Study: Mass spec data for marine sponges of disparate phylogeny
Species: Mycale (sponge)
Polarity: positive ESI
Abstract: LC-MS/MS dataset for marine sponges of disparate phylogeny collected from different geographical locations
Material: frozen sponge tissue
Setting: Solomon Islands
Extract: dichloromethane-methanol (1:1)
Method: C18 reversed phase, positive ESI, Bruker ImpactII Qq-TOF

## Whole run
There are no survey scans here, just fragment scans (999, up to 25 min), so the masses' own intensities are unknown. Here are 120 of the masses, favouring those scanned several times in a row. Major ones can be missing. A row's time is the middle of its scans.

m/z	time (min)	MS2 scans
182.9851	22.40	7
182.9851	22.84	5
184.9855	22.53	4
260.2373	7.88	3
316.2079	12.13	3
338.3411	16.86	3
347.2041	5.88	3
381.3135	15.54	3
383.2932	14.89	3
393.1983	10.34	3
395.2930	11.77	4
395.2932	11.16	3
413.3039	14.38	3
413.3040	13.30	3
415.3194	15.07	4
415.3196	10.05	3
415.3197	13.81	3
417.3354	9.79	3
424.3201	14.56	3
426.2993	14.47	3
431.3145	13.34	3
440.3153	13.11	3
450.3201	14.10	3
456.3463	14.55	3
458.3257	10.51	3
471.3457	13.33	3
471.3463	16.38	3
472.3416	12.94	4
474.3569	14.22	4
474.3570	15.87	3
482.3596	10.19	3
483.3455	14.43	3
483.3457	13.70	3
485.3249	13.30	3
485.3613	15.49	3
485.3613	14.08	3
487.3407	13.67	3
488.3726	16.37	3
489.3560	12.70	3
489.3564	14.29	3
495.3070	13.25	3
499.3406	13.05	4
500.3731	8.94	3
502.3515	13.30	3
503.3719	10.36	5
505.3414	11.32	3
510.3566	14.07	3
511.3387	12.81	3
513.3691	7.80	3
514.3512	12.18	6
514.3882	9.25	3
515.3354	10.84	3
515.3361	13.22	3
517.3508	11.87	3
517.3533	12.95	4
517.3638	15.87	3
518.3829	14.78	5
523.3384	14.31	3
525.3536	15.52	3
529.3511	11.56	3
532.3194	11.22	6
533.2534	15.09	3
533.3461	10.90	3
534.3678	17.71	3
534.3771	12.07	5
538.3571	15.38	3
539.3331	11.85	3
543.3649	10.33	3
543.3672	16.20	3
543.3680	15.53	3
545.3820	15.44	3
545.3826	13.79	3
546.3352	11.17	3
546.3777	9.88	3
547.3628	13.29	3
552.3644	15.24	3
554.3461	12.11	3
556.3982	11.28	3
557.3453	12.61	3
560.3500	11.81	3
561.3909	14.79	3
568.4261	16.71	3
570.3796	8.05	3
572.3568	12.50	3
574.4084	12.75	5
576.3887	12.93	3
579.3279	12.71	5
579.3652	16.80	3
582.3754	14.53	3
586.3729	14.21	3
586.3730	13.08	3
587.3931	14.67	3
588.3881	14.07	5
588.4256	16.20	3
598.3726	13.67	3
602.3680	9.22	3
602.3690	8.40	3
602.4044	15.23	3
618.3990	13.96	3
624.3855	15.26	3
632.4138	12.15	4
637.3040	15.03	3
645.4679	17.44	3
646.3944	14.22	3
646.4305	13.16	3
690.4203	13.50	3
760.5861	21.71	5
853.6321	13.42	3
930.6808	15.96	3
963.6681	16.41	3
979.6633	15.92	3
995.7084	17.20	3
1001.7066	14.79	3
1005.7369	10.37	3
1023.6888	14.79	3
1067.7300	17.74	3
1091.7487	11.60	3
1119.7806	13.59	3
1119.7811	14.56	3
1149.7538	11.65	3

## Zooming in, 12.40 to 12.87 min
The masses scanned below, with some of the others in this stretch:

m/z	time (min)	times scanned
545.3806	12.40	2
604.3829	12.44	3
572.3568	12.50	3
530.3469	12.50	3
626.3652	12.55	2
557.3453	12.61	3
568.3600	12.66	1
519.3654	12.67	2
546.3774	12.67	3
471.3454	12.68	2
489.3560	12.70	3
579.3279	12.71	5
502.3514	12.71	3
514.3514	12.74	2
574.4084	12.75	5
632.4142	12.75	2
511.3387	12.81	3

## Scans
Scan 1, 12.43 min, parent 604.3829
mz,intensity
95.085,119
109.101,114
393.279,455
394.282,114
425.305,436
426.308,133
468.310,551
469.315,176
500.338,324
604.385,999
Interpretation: Ion C34H54NO8+, likely [M+H]+ of C34H53NO8; structure open. Confidence 0.85.
Peak assignments:
  m/z 95.085 C7H11+
  m/z 109.101 C8H13+
  m/z 393.279 C27H37O2+
  m/z 425.305 C28H41O3+
  m/z 468.310 C29H42NO4+
  m/z 500.338 C30H46NO5+
  m/z 604.385 C34H54NO8+ precursor

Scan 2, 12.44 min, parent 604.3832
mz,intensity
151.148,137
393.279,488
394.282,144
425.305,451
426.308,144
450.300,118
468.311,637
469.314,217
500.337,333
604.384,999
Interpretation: Ion C34H54NO8+, likely [M+H]+ of C34H53NO8; structure open. Confidence 0.85.
Peak assignments:
  m/z 393.279 C27H37O2+
  m/z 425.305 C28H41O3+
  m/z 468.311 C29H42NO4+
  m/z 500.337 C30H46NO5+
  m/z 604.384 C34H54NO8+ precursor

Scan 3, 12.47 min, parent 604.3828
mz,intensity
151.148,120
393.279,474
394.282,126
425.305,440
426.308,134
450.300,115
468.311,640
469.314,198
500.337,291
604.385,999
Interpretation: Ion C34H54NO8+, likely [M+H]+ of C34H53NO8; structure open. Confidence 0.85.
Peak assignments:
  m/z 393.279 C27H37O2+
  m/z 425.305 C28H41O3+
  m/z 468.311 C29H42NO4+
  m/z 500.337 C30H46NO5+
  m/z 604.385 C34H54NO8+ precursor

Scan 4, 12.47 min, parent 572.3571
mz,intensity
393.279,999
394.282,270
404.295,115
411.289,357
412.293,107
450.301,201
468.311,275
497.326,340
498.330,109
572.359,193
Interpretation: Precursor loses C2H5NO2 to 497.326. Candidate ion formulas, none certain: C33H50NO7+, score 0.53. The first would be C33H49NO7 as [M+H]+. If C33H50NO7+: assigned product ions: 497.326 C31H45O5+, 468.311 C29H42NO4+, 450.301 C29H40NO3+, 411.289 C27H39O3+, 404.295 C28H38NO+, 393.279 C27H37O2+.

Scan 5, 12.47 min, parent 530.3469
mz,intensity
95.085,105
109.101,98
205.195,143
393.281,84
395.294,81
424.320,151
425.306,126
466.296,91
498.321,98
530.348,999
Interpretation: Tentative composition C31H48NO6+. Confidence 0.51.
Peak assignments:
  m/z 95.085 C7H11+
  m/z 109.101 C8H13+
  m/z 393.281 C27H37O2+
  m/z 395.294 C27H39O2+
  m/z 424.320 C28H42NO2+
  m/z 425.306 C28H41O3+
  m/z 466.296 C29H40NO4+
  m/z 498.321 C30H44NO5+ (loss of CH4O)
  m/z 530.348 C31H48NO6+ precursor

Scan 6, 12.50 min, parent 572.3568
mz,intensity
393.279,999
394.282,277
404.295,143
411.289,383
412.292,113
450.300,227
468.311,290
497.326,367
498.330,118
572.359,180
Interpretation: Precursor loses C2H5NO2 to 497.326.

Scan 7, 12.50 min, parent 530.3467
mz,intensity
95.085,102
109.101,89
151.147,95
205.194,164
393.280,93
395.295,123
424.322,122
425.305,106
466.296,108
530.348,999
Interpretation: Tentative composition C31H48NO6+. Confidence 0.51.
Peak assignments:
  m/z 95.085 C7H11+
  m/z 109.101 C8H13+
  m/z 393.280 C27H37O2+
  m/z 395.295 C27H39O2+
  m/z 424.322 C28H42NO2+
  m/z 425.305 C28H41O3+
  m/z 466.296 C29H40NO4+
  m/z 530.348 C31H48NO6+ precursor

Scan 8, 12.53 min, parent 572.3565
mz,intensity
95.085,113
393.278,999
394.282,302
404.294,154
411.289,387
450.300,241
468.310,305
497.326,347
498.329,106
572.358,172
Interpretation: Precursor loses C2H5NO2 to 497.326. By mass alone: 95.085 C7H11+. Candidate ion formulas, none certain: C33H50NO7+, score 0.39; C31H51NNaO7+, score 0.10.

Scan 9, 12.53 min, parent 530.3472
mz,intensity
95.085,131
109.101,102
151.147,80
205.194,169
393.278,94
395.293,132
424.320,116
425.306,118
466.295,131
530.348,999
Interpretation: Tentative composition C31H48NO6+. Confidence 0.51.
Peak assignments:
  m/z 95.085 C7H11+
  m/z 109.101 C8H13+
  m/z 393.278 C27H37O2+
  m/z 395.293 C27H39O2+
  m/z 424.320 C28H42NO2+
  m/z 425.306 C28H41O3+
  m/z 466.295 C29H40NO4+
  m/z 530.348 C31H48NO6+ precursor

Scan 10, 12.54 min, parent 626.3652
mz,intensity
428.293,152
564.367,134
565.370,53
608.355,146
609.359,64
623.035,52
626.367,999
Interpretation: Ion C34H53NNaO8+, likely [M+Na]+ of C34H53NO8; structure open. This ion alone may not settle the call. Confidence 0.79.
Peak assignments:
  m/z 428.293 C28H39NNaO+
  m/z 564.367 C33H51NNaO5+ (loss of CH2O3)
  m/z 608.355 C34H51NNaO7+ (loss of H2O)
  m/z 626.367 C34H53NNaO8+ precursor

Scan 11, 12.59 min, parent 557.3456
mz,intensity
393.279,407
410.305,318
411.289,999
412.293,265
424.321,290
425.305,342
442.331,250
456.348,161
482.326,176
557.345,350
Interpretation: Tentative composition C33H49O7+. Confidence 0.88.
Peak assignments:
  m/z 393.279 C27H37O2+
  m/z 411.289 C27H39O3+
  m/z 425.305 C28H41O3+
  m/z 557.345 C33H49O7+ precursor

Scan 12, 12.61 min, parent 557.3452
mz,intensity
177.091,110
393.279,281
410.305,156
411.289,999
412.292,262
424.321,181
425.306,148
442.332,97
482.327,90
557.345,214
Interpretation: Tentative composition C33H49O7+. Confidence 0.88.
Peak assignments:
  m/z 177.091 C11H13O2+
  m/z 393.279 C27H37O2+
  m/z 411.289 C27H39O3+
  m/z 425.306 C28H41O3+
  m/z 557.345 C33H49O7+ precursor

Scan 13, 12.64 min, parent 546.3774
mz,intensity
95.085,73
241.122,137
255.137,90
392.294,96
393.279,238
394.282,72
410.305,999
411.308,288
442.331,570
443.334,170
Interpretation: Ion C32H52NO6+, likely [M+H]+ of C32H51NO6; structure open. Confidence 0.83.
Peak assignments:
  m/z 95.085 C7H11+
  m/z 241.122 C16H17O2+
  m/z 255.137 C17H19O2+
  m/z 410.305 C27H40NO2+
  m/z 442.331 C28H44NO3+

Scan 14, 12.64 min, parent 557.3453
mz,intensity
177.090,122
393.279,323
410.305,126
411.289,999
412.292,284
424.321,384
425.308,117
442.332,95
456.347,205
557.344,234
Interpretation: Tentative composition C33H49O7+. Confidence 0.88.
Peak assignments:
  m/z 177.090 C11H13O2+
  m/z 393.279 C27H37O2+
  m/z 411.289 C27H39O3+
  m/z 557.344 C33H49O7+ precursor

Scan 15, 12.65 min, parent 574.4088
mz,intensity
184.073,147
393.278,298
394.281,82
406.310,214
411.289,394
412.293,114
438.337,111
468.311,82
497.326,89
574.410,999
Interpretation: Unknown.

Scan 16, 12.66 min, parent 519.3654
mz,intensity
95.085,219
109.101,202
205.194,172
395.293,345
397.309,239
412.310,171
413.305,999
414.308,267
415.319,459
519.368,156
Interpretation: By mass alone: 109.101 C8H13+, 95.085 C7H11+.

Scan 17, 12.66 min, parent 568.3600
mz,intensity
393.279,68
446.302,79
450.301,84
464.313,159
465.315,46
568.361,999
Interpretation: Elutes with scan 13, and the two masses fit one molecule, C32H51NO6, as [M+H]+ there and [M+Na]+ here. The ion is then C32H51NNaO6+.
Peak assignments:
  m/z 393.279 C27H37O2+
  m/z 450.301 C29H40NO3+
  m/z 568.361 C32H51NNaO6+ precursor

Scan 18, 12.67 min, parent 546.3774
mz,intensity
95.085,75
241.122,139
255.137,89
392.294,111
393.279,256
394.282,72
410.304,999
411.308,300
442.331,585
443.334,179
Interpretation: Ion C32H52NO6+, likely [M+H]+ of C32H51NO6; structure open. Confidence 0.83.
Peak assignments:
  m/z 95.085 C7H11+
  m/z 241.122 C16H17O2+
  m/z 255.137 C17H19O2+
  m/z 410.304 C27H40NO2+
  m/z 442.331 C28H44NO3+

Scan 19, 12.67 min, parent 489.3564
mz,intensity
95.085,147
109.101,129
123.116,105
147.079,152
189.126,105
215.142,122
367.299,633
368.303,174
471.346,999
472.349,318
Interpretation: Composition C30H49O5+; not identified further. Confidence 0.99.
Peak assignments:
  m/z 95.085 C7H11+
  m/z 109.101 C8H13+
  m/z 147.079 C10H11O+
  m/z 189.126 C13H17O+
  m/z 215.142 C15H19O+
  m/z 367.299 C26H39O+
  m/z 471.346 C30H47O4+ (loss of H2O)

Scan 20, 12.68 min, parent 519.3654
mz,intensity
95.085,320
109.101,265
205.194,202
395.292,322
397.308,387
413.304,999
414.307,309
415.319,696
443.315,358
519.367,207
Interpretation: By mass alone: 109.101 C8H13+, 95.085 C7H11+.

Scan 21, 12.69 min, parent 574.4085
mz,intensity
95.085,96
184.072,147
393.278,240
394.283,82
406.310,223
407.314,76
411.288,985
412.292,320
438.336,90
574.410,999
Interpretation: Tentative composition C34H56NO6+. Confidence 0.79.
Peak assignments:
  m/z 95.085 C7H11+
  m/z 411.288 C27H39O3+
  m/z 438.336 C29H44NO2+
  m/z 574.410 C34H56NO6+ precursor

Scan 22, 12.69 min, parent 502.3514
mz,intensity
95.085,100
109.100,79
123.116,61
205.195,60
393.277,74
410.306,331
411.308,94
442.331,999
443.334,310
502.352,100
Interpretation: Ion C30H48NO5+, likely [M+H]+ of C30H47NO5; structure open. Confidence 0.90.
Peak assignments:
  m/z 95.085 C7H11+
  m/z 109.100 C8H13+
  m/z 393.277 C27H37O2+
  m/z 410.306 C27H40NO2+ (loss of C3H8O3)
  m/z 442.331 C28H44NO3+ (loss of C2H4O2)
  m/z 502.352 C30H48NO5+ precursor

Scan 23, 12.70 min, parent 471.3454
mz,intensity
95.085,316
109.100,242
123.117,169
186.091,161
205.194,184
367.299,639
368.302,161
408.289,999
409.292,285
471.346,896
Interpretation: Composition C30H47O4+; not identified further. Confidence 1.00.
Peak assignments:
  m/z 95.085 C7H11+
  m/z 109.100 C8H13+
  m/z 367.299 C26H39O+
  m/z 471.346 C30H47O4+ precursor

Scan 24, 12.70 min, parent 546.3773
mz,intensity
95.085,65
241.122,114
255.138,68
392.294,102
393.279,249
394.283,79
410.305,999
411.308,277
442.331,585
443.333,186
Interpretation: Ion C32H52NO6+, likely [M+H]+ of C32H51NO6; structure open. Confidence 0.83.
Peak assignments:
  m/z 95.085 C7H11+
  m/z 241.122 C16H17O2+
  m/z 255.138 C17H19O2+
  m/z 410.305 C27H40NO2+
  m/z 442.331 C28H44NO3+

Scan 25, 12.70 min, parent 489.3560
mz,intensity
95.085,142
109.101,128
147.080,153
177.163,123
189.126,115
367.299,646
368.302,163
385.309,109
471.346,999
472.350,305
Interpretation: Composition C30H49O5+; not identified further. Confidence 0.91.
Peak assignments:
  m/z 95.085 C7H11+
  m/z 109.101 C8H13+
  m/z 147.080 C10H11O+
  m/z 177.163 C13H21+
  m/z 189.126 C13H17O+
  m/z 367.299 C26H39O+
  m/z 385.309 C26H41O2+
  m/z 471.346 C30H47O4+ (loss of H2O)

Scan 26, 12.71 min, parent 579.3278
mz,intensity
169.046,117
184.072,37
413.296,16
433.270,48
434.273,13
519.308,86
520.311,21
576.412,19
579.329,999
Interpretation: Precursor loses C2H4O2 to 519.308, C6H10O4 to 433.270.

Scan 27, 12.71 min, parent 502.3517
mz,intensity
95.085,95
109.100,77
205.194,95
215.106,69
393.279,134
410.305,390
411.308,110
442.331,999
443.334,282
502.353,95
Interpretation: Ion C30H48NO5+, likely [M+H]+ of C30H47NO5; structure open. Confidence 0.91.
Peak assignments:
  m/z 95.085 C7H11+
  m/z 109.100 C8H13+
  m/z 215.106 C14H15O2+
  m/z 393.279 C27H37O2+
  m/z 410.305 C27H40NO2+ (loss of C3H8O3)
  m/z 442.331 C28H44NO3+ (loss of C2H4O2)
  m/z 502.353 C30H48NO5+ precursor

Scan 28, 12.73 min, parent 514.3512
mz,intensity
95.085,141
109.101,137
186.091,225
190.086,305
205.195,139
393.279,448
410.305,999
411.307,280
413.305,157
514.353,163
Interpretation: Tentative composition C31H48NO5+. May be an in-source fragment. Confidence 0.58.
Peak assignments:
  m/z 95.085 C7H11+
  m/z 109.101 C8H13+
  m/z 186.091 C12H12NO+
  m/z 190.086 C11H12NO2+
  m/z 393.279 C27H37O2+
  m/z 410.305 C27H40NO2+
  m/z 413.305 C27H41O3+
  m/z 514.353 C31H48NO5+ precursor

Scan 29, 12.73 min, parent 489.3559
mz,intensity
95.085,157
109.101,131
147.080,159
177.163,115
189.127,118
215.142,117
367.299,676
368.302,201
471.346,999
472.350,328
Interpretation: Tentative composition C30H49O5+. Confidence 0.89.
Peak assignments:
  m/z 95.085 C7H11+
  m/z 109.101 C8H13+
  m/z 147.080 C10H11O+
  m/z 177.163 C13H21+
  m/z 189.127 C13H17O+
  m/z 215.142 C15H19O+
  m/z 367.299 C26H39O+
  m/z 471.346 C30H47O4+ (loss of H2O)

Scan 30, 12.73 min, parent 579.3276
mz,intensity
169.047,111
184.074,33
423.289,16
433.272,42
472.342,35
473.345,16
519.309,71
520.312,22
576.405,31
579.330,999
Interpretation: Ion C33H48NaO7+, likely [M+Na]+ of C33H48O7; structure open. Confidence 0.99.
Peak assignments:
  m/z 169.047 C6H10NaO4+
  m/z 579.330 C33H48NaO7+ precursor
Possible structures for C33H48O7 [M+Na]+ (probability):
  CCC1(C)CCCC2(C)C1CCC1(C)C2CC(OC(=O)CC(C)OC(C)=O)C2(C)C3=C(C=CC12)C(C)(O)OC3=O (in silico) (0.10)
  CC(=O)OC(C)CC(=O)OC1CC2C3(C)CCCC4(CC4C)C3CCC2(C)C2CC(O)C3=C(C(O)CC3=O)C12C (in silico) (0.03)
  other (0.87)

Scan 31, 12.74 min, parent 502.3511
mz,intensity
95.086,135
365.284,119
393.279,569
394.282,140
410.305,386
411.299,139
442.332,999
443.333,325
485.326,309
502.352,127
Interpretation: Ion C30H48NO5+, likely [M+H]+ of C30H47NO5; structure open. Confidence 0.89.
Peak assignments:
  m/z 95.086 C7H11+
  m/z 365.284 C26H37O+
  m/z 393.279 C27H37O2+
  m/z 410.305 C27H40NO2+ (loss of C3H8O3)
  m/z 442.332 C28H44NO3+ (loss of C2H4O2)
  m/z 485.326 C30H45O5+ (loss of NH3)
  m/z 502.352 C30H48NO5+ precursor

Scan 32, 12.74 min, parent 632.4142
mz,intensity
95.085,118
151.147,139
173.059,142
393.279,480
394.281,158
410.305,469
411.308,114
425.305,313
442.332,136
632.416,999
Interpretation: By mass alone: 95.085 C7H11+. Candidate ion formulas, none certain: C36H58NO8+, score 0.33.

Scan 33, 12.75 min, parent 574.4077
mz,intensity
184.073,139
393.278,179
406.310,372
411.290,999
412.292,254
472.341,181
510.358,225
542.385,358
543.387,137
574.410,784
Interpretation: Tentative composition C34H56NO6+. Confidence 0.79.
Peak assignments:
  m/z 411.290 C27H39O3+
  m/z 472.341 C29H46NO4+
  m/z 510.358 C32H48NO4+
  m/z 542.385 C33H52NO5+ (loss of CH4O)
  m/z 574.410 C34H56NO6+ precursor

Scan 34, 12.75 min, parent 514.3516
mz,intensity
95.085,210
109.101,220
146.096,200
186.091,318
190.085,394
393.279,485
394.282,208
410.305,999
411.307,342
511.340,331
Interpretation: Tentative composition C31H48NO5+. May be an in-source fragment. Confidence 0.64.
Peak assignments:
  m/z 95.085 C7H11+
  m/z 109.101 C8H13+
  m/z 146.096 C10H12N+
  m/z 186.091 C12H12NO+
  m/z 190.085 C11H12NO2+
  m/z 393.279 C27H37O2+
  m/z 410.305 C27H40NO2+

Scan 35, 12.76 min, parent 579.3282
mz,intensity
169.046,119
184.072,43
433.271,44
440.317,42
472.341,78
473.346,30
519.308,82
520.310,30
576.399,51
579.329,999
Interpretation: Precursor loses C2H4O2 to 519.308, C6H10O4 to 433.271.

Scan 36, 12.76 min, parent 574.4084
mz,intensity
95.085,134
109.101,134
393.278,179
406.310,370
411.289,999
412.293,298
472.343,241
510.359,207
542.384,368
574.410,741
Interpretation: Tentative composition C34H56NO6+. Confidence 0.79.
Peak assignments:
  m/z 95.085 C7H11+
  m/z 109.101 C8H13+
  m/z 411.289 C27H39O3+
  m/z 472.343 C29H46NO4+
  m/z 510.359 C32H48NO4+
  m/z 542.384 C33H52NO5+ (loss of CH4O)
  m/z 574.410 C34H56NO6+ precursor

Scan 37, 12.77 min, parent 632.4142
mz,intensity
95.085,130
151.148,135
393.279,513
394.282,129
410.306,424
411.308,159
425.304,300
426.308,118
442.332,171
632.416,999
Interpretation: By mass alone: 95.085 C7H11+. Candidate ion formulas, none certain: C36H58NO8+, score 0.33.

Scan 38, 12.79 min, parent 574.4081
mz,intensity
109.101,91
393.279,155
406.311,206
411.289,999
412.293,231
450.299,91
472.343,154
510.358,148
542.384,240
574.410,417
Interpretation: Tentative composition C34H56NO6+. Confidence 0.79.
Peak assignments:
  m/z 109.101 C8H13+
  m/z 411.289 C27H39O3+
  m/z 472.343 C29H46NO4+
  m/z 510.358 C32H48NO4+
  m/z 542.384 C33H52NO5+ (loss of CH4O)
  m/z 574.410 C34H56NO6+ precursor

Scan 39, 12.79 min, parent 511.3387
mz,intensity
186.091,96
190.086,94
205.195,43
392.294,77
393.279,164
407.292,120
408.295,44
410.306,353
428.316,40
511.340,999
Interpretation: Tentative composition C30H48NaO5+. This ion alone may not settle the call.

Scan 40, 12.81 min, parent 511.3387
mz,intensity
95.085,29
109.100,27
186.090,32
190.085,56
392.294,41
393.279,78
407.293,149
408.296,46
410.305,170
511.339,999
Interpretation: Tentative composition C30H48NaO5+. This ion alone may not settle the call. Confidence 0.86.
Peak assignments:
  m/z 95.085 C7H11+
  m/z 109.100 C8H13+
  m/z 393.279 C27H37O2+
  m/z 511.339 C30H48NaO5+ precursor

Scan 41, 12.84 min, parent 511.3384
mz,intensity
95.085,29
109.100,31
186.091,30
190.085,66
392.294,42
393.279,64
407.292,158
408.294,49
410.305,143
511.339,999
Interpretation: By mass alone: 109.100 C8H13+, 95.085 C7H11+.

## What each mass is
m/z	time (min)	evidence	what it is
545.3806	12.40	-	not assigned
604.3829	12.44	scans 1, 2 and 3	probably C34H53NO8 [M+H]+
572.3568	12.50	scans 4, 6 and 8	not assigned
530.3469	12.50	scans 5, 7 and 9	tentatively C31H48NO6+
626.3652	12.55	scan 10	probably C34H53NO8 [M+Na]+
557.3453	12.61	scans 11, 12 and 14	tentatively C33H49O7+
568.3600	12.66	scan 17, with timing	probably [M+Na]+ of the molecule that gives 546.3774 (C32H51NO6)
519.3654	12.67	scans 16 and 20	not assigned
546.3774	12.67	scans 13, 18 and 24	probably C32H51NO6 [M+H]+
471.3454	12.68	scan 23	C30H47O4+
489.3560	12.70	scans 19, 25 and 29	C30H49O5+
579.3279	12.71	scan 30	probably C33H48O7 [M+Na]+
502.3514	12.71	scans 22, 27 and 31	probably C30H47NO5 [M+H]+
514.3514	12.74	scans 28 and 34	tentatively C31H48NO5+
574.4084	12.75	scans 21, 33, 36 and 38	tentatively C34H56NO6+
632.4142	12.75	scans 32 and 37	not assigned
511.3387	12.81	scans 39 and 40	tentatively C30H48NaO5+

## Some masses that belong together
- At 12.67 min, 2 masses probably come from one molecule, C32H51NO6: 546.3774 [M+H]+ and 568.3600 [M+Na]+.